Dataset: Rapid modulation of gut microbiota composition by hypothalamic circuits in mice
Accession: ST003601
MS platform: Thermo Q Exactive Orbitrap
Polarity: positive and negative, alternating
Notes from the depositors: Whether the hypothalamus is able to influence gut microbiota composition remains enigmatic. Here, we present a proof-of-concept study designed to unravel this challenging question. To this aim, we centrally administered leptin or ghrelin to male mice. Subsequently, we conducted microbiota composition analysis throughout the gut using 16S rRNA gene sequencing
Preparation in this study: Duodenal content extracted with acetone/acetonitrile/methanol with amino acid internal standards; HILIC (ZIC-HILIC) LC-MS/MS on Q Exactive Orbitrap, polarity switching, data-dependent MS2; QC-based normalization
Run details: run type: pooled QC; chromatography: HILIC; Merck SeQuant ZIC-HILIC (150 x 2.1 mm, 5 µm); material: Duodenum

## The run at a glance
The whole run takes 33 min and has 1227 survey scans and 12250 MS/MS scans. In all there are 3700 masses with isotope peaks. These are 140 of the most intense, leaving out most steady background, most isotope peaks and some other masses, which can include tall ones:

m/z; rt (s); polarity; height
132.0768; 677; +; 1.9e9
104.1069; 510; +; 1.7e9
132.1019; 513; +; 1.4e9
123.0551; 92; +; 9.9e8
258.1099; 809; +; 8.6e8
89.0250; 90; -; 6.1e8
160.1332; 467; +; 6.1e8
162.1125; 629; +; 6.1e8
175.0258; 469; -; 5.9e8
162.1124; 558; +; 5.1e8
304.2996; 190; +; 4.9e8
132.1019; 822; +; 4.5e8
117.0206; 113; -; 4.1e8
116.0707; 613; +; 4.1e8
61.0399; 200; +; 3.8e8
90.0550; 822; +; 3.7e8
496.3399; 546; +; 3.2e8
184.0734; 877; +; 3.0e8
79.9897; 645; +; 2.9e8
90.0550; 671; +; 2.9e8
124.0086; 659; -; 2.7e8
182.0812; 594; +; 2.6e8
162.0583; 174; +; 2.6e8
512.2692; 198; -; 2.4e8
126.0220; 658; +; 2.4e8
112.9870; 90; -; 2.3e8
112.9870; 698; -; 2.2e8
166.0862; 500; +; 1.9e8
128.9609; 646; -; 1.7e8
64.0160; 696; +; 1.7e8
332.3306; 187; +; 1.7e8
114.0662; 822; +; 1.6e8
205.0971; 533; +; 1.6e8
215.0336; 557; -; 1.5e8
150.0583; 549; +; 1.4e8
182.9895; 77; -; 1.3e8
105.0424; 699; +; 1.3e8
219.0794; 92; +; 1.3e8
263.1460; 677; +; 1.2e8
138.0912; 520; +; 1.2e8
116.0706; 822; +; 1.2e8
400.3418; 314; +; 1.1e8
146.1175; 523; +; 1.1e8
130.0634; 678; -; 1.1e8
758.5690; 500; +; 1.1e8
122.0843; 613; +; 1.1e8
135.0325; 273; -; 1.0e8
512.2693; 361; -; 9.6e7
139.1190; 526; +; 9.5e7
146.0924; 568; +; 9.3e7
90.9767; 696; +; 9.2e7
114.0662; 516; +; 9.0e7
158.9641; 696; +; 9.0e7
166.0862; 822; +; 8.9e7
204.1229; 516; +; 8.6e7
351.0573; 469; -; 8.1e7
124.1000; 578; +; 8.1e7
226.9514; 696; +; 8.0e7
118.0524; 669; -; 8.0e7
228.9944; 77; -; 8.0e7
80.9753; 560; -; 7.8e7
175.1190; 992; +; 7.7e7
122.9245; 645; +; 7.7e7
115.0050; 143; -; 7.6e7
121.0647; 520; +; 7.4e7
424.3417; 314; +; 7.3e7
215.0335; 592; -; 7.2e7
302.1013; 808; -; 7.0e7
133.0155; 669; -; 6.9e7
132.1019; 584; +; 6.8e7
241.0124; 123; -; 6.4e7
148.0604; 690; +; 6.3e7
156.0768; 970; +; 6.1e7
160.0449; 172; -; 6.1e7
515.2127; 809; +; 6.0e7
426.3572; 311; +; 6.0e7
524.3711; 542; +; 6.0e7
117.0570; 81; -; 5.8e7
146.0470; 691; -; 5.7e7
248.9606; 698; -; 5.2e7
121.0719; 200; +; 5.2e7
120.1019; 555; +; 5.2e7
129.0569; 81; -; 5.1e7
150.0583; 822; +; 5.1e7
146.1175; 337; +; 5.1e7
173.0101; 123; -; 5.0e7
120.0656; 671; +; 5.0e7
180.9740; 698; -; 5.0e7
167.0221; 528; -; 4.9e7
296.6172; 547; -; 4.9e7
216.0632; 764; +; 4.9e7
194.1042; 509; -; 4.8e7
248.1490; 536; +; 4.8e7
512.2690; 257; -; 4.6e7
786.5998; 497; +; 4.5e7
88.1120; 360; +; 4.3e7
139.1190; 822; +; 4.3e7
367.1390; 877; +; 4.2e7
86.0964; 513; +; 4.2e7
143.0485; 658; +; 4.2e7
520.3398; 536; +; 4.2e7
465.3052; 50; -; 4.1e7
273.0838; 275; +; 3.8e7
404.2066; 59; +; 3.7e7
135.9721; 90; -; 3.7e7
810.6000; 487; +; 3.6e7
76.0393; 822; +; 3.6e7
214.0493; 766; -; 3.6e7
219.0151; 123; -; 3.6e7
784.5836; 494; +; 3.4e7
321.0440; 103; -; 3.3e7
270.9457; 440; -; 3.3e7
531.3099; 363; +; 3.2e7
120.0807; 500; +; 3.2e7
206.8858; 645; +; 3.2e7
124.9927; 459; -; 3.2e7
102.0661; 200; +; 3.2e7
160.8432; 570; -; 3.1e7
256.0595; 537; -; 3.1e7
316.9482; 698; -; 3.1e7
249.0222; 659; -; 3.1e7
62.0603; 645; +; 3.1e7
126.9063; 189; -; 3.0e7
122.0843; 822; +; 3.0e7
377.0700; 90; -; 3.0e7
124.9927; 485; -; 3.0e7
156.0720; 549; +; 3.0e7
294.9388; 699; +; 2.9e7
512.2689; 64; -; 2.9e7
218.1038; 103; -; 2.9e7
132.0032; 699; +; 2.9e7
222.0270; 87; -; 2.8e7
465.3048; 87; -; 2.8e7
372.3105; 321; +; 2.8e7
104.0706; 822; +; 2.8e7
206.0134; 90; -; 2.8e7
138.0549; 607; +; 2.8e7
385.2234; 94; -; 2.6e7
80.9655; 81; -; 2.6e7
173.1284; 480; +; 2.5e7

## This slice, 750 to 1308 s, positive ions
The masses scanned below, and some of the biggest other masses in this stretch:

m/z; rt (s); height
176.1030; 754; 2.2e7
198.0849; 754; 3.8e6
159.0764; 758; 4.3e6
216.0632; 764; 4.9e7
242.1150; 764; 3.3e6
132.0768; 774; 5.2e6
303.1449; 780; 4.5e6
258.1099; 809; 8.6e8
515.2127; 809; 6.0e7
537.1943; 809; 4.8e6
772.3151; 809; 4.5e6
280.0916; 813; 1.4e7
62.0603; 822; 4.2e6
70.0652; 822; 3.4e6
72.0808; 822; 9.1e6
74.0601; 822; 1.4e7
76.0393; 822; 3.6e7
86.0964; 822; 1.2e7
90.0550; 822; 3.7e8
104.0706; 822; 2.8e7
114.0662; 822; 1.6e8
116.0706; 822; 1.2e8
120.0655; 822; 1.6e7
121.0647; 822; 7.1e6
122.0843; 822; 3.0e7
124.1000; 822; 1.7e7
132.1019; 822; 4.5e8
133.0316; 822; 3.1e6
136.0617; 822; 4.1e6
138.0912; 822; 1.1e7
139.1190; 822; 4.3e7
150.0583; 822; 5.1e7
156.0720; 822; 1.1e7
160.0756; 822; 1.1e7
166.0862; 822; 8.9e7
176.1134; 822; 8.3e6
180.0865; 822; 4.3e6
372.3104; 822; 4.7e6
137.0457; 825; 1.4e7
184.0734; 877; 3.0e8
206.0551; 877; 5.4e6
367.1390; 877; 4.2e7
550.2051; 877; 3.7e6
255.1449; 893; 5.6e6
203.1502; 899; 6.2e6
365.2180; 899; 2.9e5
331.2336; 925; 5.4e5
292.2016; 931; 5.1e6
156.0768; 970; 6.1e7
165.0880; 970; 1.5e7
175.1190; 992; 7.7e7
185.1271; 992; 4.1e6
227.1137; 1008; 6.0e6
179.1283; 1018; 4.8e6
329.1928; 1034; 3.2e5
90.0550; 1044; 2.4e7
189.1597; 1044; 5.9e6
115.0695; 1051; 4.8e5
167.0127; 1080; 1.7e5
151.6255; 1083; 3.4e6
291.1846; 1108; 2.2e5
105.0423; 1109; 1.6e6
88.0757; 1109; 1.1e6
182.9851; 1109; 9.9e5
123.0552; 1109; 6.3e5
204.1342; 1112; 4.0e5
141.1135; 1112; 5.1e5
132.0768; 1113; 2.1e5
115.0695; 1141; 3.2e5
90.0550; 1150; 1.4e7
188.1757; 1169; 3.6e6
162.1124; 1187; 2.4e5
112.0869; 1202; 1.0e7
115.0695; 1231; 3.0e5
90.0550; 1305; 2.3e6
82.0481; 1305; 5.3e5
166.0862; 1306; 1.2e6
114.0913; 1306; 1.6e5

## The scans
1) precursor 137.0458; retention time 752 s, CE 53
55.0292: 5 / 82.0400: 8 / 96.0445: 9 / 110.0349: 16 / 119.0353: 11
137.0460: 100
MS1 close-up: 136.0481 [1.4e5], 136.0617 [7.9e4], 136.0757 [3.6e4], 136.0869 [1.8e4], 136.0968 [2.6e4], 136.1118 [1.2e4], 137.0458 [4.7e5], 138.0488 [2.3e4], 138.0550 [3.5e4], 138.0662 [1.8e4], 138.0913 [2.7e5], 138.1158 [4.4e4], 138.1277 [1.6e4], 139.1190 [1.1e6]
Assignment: C5H5N4O+; most likely C5H4N4O as [M+H]+. No structure assigned.
Possible structures for C5H4N4O [M+H]+ (probability):
0.34 Hypoxanthine, Oc1ncnc2nc[nH]c12
0.13 Allopurinol, Oc1ncnc2n[nH]cc12
0.04 8H-purin-2-ol, Oc1ncc2c(n1)=NCN=2
0.49 something else
Annotated peaks:
55.0292 C2H3N2+ loss of C3H2N2O
82.0400 C3H4N3+ loss of C2HNO
110.0349 C4H4N3O+ loss of HCN
119.0353 C5H3N4+ loss of H2O
137.0460 C5H5N4O+ precursor

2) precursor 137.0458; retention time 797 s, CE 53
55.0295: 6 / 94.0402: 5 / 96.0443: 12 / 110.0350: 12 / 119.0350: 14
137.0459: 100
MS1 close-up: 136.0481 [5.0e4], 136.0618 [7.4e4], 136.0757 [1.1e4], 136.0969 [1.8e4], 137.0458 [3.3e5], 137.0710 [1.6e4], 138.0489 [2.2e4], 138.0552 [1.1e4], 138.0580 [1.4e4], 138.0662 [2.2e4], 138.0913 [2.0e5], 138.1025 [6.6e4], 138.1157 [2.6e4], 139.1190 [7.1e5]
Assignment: C5H5N4O+; most likely C5H4N4O as [M+H]+. No structure assigned.
Possible structures for C5H4N4O [M+H]+ (probability):
0.38 Hypoxanthine, Oc1ncnc2nc[nH]c12
0.13 Allopurinol, Oc1ncnc2n[nH]cc12
0.07 1,8-dihydropurin-6-one, O=c1[nH]cnc2c1=NCN=2
0.42 something else
Annotated peaks:
55.0295 C2H3N2+ loss of C3H2N2O
94.0402 C4H4N3+ loss of HNCO
110.0350 C4H4N3O+ loss of HCN
119.0350 C5H3N4+ loss of H2O
137.0459 C5H5N4O+ precursor

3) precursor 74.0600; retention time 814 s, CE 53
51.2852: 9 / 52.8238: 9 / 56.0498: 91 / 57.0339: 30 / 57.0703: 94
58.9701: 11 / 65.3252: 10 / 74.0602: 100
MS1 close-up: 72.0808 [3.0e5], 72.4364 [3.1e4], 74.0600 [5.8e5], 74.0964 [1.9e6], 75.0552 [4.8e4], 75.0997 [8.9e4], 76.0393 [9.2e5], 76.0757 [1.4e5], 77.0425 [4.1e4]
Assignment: C3H8NO+; most likely C3H7NO as [M+H]+. No structure assigned. The spectrum may be mixed.
Possible structures for C3H7NO [M+H]+ (probability):
0.51 Aminoacetone, CC(=O)CN
0.49 something else
Annotated peaks:
56.0498 C3H6N+ loss of H2O
57.0339 C3H5O+ loss of NH3
74.0602 C3H8NO+ precursor

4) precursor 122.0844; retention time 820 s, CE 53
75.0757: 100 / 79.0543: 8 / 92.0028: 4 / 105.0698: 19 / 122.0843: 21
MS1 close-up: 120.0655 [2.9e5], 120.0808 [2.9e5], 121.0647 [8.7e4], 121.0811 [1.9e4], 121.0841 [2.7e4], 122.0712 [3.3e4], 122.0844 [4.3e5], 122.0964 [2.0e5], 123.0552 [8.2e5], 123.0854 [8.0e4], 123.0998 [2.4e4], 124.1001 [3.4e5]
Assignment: Small ions: 79.0543 C6H7+. No formula scored well. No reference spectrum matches.

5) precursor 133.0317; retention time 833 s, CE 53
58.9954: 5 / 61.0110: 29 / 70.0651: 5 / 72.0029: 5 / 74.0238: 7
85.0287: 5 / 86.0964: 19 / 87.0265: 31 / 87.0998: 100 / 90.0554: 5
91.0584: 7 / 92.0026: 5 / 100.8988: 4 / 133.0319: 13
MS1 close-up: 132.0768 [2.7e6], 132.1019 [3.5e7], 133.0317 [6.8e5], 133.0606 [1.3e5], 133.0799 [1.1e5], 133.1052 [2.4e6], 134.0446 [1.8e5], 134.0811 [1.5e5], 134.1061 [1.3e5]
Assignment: Neutral losses: CH2O2 to 87.0265. Small ions: 85.0287 C4H5O2+. No formula scored well. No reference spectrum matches. The spectrum may be mixed.

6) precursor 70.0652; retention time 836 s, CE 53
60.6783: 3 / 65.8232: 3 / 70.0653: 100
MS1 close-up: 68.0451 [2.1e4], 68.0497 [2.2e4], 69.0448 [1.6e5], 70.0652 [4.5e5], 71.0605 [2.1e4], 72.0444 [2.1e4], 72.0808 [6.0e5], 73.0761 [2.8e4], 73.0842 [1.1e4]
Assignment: Tentative composition C4H8N+. Another ion of the same compound would help confirm this.

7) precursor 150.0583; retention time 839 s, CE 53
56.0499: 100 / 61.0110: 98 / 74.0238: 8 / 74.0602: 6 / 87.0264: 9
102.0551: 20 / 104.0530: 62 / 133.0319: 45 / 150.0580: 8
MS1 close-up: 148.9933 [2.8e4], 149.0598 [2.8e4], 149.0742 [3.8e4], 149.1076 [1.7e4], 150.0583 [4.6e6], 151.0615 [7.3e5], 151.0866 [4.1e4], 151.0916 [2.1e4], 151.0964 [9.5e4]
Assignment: Methionine, C5H11NO2S, [M+H]+, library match (level 2). SMILES CSCCC(N)C(=O)O.
Annotated peaks:
56.0499 C3H6N+ loss of C2H6O2S
61.0110 C2H5S+ loss of C3H7NO2
74.0238 C2H4NO2+ loss of C3H8S
74.0602 C3H8NO+ loss of C2H4OS
87.0264 C4H7S+ loss of CH5NO2
102.0551 C4H8NO2+ loss of CH4S
104.0530 C4H10NS+ loss of CH2O2
133.0319 C5H9O2S+ loss of NH3
150.0580 C5H12NO2S+ precursor

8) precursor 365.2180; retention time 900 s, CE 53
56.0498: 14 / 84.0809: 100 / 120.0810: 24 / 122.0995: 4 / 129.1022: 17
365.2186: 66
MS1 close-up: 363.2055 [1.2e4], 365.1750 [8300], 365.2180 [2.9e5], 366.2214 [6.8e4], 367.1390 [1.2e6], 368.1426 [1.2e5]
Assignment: [M+H]+ of C18H28N4O4; a weak lead is Lys-Phe-Ala, CC(NC(=O)C(Cc1ccccc1)NC(=O)C(N)CCCCN)C(=O)O or something close to it.
Possible structures for C18H28N4O4 [M+H]+ (probability):
0.21 Lys-Phe-Ala, CC(NC(=O)C(Cc1ccccc1)NC(=O)C(N)CCCCN)C(=O)O
0.79 something else
Annotated peaks:
56.0498 C3H6N+
84.0809 C5H10N+
120.0810 C8H10N+
129.1022 C6H13N2O+
365.2186 C18H29N4O4+ precursor

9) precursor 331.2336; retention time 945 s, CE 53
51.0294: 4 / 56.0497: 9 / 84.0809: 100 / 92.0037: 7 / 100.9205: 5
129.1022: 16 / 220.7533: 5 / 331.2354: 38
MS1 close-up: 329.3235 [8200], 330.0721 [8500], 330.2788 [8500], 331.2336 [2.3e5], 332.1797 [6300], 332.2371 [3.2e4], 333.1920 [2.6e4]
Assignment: C15H31N4O4+; most likely C15H30N4O4 as [M+H]+. No structure assigned.
Possible structures for C15H30N4O4 [M+H]+ (probability):
0.18 Lys-Ile-Ala, CCC(C)C(NC(=O)C(N)CCCCN)C(=O)NC(C)C(=O)O
0.04 Lys-Leu-Ala, CC(C)CC(NC(=O)C(N)CCCCN)C(=O)NC(C)C(=O)O
0.78 something else
Annotated peaks:
56.0497 C3H6N+
84.0809 C5H10N+
129.1022 C6H13N2O+
331.2354 C15H31N4O4+ precursor

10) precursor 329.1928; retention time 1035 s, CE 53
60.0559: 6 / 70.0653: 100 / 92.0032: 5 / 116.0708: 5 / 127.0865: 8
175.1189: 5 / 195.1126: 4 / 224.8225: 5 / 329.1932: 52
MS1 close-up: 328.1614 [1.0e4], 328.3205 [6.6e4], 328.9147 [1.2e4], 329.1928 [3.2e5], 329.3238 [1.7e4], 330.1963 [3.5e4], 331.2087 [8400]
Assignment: [M+H]+ of C13H24N6O4; a weak lead is H-Gly-Pro-Arg-OH, NCC(=O)N1CCCC1C(=O)NC(CCCN=C(N)N)C(=O)O or something close to it. Likely class: Polypeptides.
Possible structures for C13H24N6O4 [M+H]+ (probability):
0.39 H-Gly-Pro-Arg-OH, NCC(=O)N1CCCC1C(=O)NC(CCCN=C(N)N)C(=O)O
0.61 something else
Annotated peaks:
70.0653 C4H8N+
116.0708 C5H10NO2+
127.0865 C6H11N2O+
175.1189 C6H15N4O2+ loss of C7H10N2O2
195.1126 C10H15N2O2+ loss of C3H10N4O2
329.1932 C13H25N6O4+ precursor

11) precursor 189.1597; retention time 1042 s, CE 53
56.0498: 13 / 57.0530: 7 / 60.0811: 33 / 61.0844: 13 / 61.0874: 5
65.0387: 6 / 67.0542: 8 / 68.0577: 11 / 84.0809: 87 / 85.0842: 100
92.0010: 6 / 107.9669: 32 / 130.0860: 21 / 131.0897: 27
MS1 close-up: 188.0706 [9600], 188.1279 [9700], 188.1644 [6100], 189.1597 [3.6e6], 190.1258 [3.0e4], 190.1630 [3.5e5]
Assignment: Composition C9H21N2O2+; not identified further. Some main peaks are unassigned, so the spectrum may be mixed.

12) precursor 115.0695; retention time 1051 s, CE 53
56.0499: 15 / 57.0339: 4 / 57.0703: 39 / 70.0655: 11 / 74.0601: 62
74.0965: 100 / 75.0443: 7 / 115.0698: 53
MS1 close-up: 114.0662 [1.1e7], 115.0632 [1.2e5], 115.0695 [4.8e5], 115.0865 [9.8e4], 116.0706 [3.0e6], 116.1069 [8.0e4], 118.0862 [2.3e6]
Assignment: No formula scored well. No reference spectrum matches.

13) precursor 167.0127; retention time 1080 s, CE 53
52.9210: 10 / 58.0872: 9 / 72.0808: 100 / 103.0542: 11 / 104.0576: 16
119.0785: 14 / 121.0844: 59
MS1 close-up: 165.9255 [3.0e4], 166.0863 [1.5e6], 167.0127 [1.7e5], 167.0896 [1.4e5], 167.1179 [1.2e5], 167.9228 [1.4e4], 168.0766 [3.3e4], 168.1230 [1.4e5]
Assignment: No formula scored well. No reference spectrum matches. The spectrum may be mixed.

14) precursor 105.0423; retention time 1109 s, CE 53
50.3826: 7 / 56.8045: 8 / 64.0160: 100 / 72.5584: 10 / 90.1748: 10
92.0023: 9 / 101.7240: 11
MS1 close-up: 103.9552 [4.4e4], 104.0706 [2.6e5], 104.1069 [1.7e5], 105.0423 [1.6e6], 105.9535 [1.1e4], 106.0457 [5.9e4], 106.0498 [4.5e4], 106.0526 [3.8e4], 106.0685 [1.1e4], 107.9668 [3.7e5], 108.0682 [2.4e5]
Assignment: Composition C4H6N2Na+; not identified further. Another ion of the same compound would help confirm this.
Annotated peaks:
64.0160 C2H3NNa+ loss of C2H3N

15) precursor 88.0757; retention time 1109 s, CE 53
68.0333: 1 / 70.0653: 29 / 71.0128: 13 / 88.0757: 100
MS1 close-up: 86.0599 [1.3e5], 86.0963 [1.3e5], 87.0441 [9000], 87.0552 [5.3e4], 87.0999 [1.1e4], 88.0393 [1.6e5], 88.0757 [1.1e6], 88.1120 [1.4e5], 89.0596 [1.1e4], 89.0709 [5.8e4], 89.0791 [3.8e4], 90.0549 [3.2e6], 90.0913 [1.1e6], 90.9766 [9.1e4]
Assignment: C4H10NO+; most likely C4H9NO as [M+H]+. No structure assigned.
Possible structures for C4H9NO [M+H]+ (probability):
0.26 2-(1-Aziridinyl)ethanol, OCCN1CC1
0.04 2-aminobut-3-en-2-ol, C=CC(C)(N)O
0.04 3-aminobut-3-en-2-ol, C=C(N)C(C)O
0.66 something else
Annotated peaks:
70.0653 C4H8N+ loss of H2O
88.0757 C4H10NO+ precursor

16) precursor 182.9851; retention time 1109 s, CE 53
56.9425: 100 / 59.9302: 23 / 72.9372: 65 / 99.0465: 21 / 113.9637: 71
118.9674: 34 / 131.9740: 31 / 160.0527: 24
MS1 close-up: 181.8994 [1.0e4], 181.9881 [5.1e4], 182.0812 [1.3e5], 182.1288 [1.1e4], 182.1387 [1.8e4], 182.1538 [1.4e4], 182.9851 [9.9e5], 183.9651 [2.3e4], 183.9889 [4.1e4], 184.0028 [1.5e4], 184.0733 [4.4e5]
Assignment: Likely inorganic or metal-containing ion.

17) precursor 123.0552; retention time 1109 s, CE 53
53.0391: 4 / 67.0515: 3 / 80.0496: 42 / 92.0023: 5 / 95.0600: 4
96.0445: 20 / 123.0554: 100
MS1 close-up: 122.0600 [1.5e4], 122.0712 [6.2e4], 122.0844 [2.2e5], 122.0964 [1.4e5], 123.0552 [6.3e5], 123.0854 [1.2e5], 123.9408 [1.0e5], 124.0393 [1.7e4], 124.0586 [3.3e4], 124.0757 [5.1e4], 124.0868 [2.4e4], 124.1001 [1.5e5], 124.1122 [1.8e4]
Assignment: [M+H]+ of C6H6N2O, probably Nicotinamide, NC(=O)c1cccnc1. Likely class: Pyridines and derivatives.
Possible structures for C6H6N2O [M+H]+ (probability):
0.89 Nicotinamide, NC(=O)c1cccnc1
0.04 Isonicotinamide, NC(=O)c1ccncc1
0.07 something else
Annotated peaks:
53.0391 C4H5+ loss of C2H2N2O
80.0496 C5H6N+ loss of HNCO
95.0600 C5H7N2+ loss of CO
96.0445 C5H6NO+ loss of HCN
123.0554 C6H7N2O+ precursor

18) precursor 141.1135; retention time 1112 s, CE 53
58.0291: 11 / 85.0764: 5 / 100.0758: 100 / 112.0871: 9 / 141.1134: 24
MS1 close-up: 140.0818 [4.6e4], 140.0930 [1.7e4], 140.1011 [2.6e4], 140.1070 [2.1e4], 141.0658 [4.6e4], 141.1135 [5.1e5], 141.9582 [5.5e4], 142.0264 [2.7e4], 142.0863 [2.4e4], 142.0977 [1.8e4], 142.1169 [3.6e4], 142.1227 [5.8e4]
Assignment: Composition C6H13N4+; not identified further.

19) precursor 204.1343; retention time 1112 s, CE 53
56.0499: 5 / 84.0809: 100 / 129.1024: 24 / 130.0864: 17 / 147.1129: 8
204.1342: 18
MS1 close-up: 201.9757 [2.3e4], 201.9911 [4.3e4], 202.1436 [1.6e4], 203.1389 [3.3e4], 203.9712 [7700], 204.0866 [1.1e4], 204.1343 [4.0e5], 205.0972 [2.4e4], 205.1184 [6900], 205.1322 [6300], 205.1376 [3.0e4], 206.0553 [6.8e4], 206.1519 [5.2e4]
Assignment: [M+H]+ of C8H17N3O3; a weak lead is GK dipeptide, NCCCCC(NC(=O)CN)C(=O)O or something close to it. Likely class: Carboxylic acids and derivatives.
Annotated peaks:
56.0499 C3H6N+ loss of C5H12N2O3
84.0809 C5H10N+ loss of C3H8N2O3
129.1024 C6H13N2O+ loss of C2H5NO2
130.0864 C6H12NO2+ loss of C2H6N2O
147.1129 C6H15N2O2+ loss of C2H3NO
204.1342 C8H18N3O3+ precursor

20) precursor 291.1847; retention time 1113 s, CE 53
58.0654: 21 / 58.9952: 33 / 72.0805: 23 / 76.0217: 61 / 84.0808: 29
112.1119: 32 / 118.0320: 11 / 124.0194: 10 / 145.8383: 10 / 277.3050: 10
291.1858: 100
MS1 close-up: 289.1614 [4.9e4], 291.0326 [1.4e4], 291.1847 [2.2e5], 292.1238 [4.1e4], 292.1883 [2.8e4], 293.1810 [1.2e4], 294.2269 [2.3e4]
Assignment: Small ions: 112.1119 C7H14N+, 84.0808 C5H10N+, 72.0805 C4H10N+, 58.0654 C3H8N+. Often a marker: 84.0808 (lysine or pipecolate immonium); isomers are possible. No formula scored well. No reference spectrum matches.

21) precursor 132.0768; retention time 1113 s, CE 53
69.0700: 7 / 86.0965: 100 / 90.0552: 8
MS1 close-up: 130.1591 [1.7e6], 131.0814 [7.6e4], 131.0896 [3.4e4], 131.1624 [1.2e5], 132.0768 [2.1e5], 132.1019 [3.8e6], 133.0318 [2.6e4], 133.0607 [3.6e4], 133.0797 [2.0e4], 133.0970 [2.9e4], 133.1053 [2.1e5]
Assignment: Composition C4H10N3O2+; not identified further. Some main peaks are unassigned, so the spectrum may be mixed. The spectrum may be mixed.

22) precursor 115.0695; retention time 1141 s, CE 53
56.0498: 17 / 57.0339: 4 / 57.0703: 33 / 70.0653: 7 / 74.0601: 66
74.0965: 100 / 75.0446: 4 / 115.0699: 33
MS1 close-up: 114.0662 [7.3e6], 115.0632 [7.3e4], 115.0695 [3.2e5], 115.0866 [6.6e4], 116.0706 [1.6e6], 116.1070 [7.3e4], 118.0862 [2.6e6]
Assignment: Composition C4H8N3O+; not identified further. What was isolated is the M+1 isotope of that ion.

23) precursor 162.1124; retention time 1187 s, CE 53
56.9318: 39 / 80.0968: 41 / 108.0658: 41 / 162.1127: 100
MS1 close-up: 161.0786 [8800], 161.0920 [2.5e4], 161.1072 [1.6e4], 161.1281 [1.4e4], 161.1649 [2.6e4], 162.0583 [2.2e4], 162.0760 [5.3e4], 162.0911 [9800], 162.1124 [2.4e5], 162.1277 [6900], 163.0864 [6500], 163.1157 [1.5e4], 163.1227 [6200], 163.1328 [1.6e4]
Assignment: Composition C7H16NO3+; not identified further.

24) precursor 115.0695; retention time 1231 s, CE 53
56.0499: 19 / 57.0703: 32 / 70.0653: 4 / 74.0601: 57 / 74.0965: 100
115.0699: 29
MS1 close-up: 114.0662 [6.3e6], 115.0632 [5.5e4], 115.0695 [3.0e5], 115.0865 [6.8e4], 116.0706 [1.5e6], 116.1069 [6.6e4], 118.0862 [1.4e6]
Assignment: Tentative composition C4H8N3O+. What was isolated is the M+1 isotope of that ion.

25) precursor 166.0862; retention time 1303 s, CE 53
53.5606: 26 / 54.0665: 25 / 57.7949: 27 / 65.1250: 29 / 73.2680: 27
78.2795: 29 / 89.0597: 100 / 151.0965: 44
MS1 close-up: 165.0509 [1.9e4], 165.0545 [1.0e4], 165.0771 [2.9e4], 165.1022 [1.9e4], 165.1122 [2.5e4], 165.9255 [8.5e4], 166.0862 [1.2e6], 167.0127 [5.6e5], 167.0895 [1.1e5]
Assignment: Composition C9H12NO2+; not identified further. Some main peaks are unassigned, so the spectrum may be mixed.

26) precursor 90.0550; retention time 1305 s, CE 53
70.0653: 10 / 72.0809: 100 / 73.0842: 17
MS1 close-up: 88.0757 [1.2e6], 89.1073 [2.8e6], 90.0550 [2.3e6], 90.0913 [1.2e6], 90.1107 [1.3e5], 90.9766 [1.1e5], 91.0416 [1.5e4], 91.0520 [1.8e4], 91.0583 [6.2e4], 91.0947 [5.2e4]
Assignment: Composition C3H8NO2+; not identified further. Some main peaks are unassigned, so the spectrum may be mixed.

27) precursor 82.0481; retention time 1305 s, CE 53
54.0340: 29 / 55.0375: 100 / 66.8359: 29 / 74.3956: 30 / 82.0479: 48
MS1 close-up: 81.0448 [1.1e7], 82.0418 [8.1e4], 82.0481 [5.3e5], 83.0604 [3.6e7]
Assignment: Composition C4H5N2+; not identified further. What was isolated is the M+1 isotope of that ion.

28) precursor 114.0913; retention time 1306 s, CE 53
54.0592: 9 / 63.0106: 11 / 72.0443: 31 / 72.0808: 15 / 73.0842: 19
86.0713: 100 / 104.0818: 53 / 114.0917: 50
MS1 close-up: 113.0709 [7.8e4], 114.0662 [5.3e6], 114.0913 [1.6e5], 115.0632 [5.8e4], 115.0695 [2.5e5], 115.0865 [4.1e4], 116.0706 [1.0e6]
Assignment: Tentative composition C6H12NO+. The spectrum may be mixed.

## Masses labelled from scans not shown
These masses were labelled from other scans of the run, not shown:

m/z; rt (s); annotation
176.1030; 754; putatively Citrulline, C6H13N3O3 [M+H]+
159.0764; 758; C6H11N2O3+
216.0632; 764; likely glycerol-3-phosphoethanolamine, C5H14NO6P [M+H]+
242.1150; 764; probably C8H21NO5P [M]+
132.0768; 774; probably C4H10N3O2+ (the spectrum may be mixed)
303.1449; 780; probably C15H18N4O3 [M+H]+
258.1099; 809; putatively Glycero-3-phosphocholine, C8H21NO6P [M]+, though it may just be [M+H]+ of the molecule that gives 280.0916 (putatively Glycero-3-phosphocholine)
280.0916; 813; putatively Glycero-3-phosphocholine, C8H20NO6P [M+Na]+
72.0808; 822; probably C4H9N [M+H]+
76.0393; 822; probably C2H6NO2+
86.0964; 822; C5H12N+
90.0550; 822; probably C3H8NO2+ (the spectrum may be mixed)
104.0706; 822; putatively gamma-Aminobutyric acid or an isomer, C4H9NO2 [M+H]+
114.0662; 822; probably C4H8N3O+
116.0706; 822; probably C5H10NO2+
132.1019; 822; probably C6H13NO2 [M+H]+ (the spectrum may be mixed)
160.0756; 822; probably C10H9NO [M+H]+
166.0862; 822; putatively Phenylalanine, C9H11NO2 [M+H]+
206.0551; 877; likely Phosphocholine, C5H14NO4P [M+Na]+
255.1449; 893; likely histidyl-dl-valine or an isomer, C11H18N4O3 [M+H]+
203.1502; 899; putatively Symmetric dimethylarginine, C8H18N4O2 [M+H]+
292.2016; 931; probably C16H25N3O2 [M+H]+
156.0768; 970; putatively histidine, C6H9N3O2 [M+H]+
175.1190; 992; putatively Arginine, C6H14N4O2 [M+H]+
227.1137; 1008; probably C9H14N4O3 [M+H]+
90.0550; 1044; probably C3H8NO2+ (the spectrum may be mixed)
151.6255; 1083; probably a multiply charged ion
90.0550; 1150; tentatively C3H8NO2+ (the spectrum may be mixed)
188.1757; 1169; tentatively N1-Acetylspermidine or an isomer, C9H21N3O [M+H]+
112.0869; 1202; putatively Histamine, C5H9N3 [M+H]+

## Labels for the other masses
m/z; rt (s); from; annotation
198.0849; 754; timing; probably [M+Na]+ of the molecule that gives 176.1030 (putatively Citrulline)
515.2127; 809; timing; probably [2M+H]+ of the molecule that gives 280.0916 (putatively Glycero-3-phosphocholine)
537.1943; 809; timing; probably [2M+Na]+ of the molecule that gives 280.0916 (putatively Glycero-3-phosphocholine)
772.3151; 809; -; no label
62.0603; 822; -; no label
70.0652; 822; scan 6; tentatively C4H8N+
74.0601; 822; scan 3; probably C3H7NO [M+H]+ (the spectrum may be mixed)
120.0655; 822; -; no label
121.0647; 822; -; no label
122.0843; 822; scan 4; no label
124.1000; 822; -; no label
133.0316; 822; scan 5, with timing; probably [M+H-NH3]+ of the molecule that gives 150.0583 (putatively Methionine)
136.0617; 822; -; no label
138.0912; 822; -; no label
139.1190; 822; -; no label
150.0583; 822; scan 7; putatively Methionine, C5H11NO2S [M+H]+
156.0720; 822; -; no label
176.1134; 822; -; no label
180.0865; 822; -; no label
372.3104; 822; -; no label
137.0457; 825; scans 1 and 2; probably C5H4N4O [M+H]+
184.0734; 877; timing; probably [M+H]+ of the molecule that gives 206.0551 (likely Phosphocholine)
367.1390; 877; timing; probably [2M+H]+ of the molecule that gives 206.0551 (likely Phosphocholine)
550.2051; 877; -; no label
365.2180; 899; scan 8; tentatively Lys-Phe-Ala or an isomer, C18H28N4O4 [M+H]+
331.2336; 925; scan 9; probably C15H30N4O4 [M+H]+
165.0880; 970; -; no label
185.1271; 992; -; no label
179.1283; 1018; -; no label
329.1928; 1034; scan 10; tentatively H-Gly-Pro-Arg-OH or an isomer, C13H24N6O4 [M+H]+
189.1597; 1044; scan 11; probably C9H21N2O2+ (the spectrum may be mixed)
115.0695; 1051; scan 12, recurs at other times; no label (perhaps background, or a peak's tail)
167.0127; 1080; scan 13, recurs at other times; no label (perhaps background, or a peak's tail)
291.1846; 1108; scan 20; no label
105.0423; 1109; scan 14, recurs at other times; probably C4H6N2Na+ (perhaps background, or a peak's tail)
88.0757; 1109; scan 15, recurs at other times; probably C4H9NO [M+H]+ (perhaps background, or a peak's tail)
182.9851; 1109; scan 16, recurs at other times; probably an inorganic or metal-containing ion (perhaps background, or a peak's tail)
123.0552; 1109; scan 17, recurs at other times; likely Nicotinamide, C6H6N2O [M+H]+ (perhaps background, or a peak's tail)
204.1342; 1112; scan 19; tentatively GK dipeptide or an isomer, C8H17N3O3 [M+H]+
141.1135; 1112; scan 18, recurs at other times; probably C6H13N4+ (perhaps background, or a peak's tail)
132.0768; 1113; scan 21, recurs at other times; probably C4H10N3O2+ (the spectrum may be mixed) (perhaps background, or a peak's tail)
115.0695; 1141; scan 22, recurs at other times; perhaps an isotope peak of C4H8N3O+ (perhaps background, or a peak's tail)
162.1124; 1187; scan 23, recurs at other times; probably C7H16NO3+ (perhaps background, or a peak's tail)
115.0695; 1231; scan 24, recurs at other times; perhaps an isotope peak of C4H8N3O+ (perhaps background, or a peak's tail)
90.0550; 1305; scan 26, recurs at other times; probably C3H8NO2+ (the spectrum may be mixed) (perhaps background, or a peak's tail)
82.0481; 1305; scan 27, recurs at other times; perhaps an isotope peak of C4H5N2+ (perhaps background, or a peak's tail)
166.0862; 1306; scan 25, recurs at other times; probably C9H12NO2+ (the spectrum may be mixed) (perhaps background, or a peak's tail)
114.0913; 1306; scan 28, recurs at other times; tentatively C6H12NO+ (the spectrum may be mixed) (perhaps background, or a peak's tail)

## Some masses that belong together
- At 754 s, 2 masses probably come from one molecule, putatively Citrulline (C6H13N3O3): 176.1030 [M+H]+ and 198.0849 [M+Na]+.
- At 813 s, 3 masses probably come from one molecule, putatively Glycero-3-phosphocholine (C8H20NO6P): 280.0916 [M+Na]+, 515.2127 [2M+H]+ and 537.1943 [2M+Na]+.
- At 822 s, 2 masses probably come from one molecule, putatively Methionine (C5H11NO2S): 150.0583 [M+H]+ and 133.0316 [M+H-NH3]+.
- At 877 s, 3 masses probably come from one molecule, likely Phosphocholine (C5H14NO4P): 206.0551 [M+Na]+, 184.0734 [M+H]+ and 367.1390 [2M+H]+.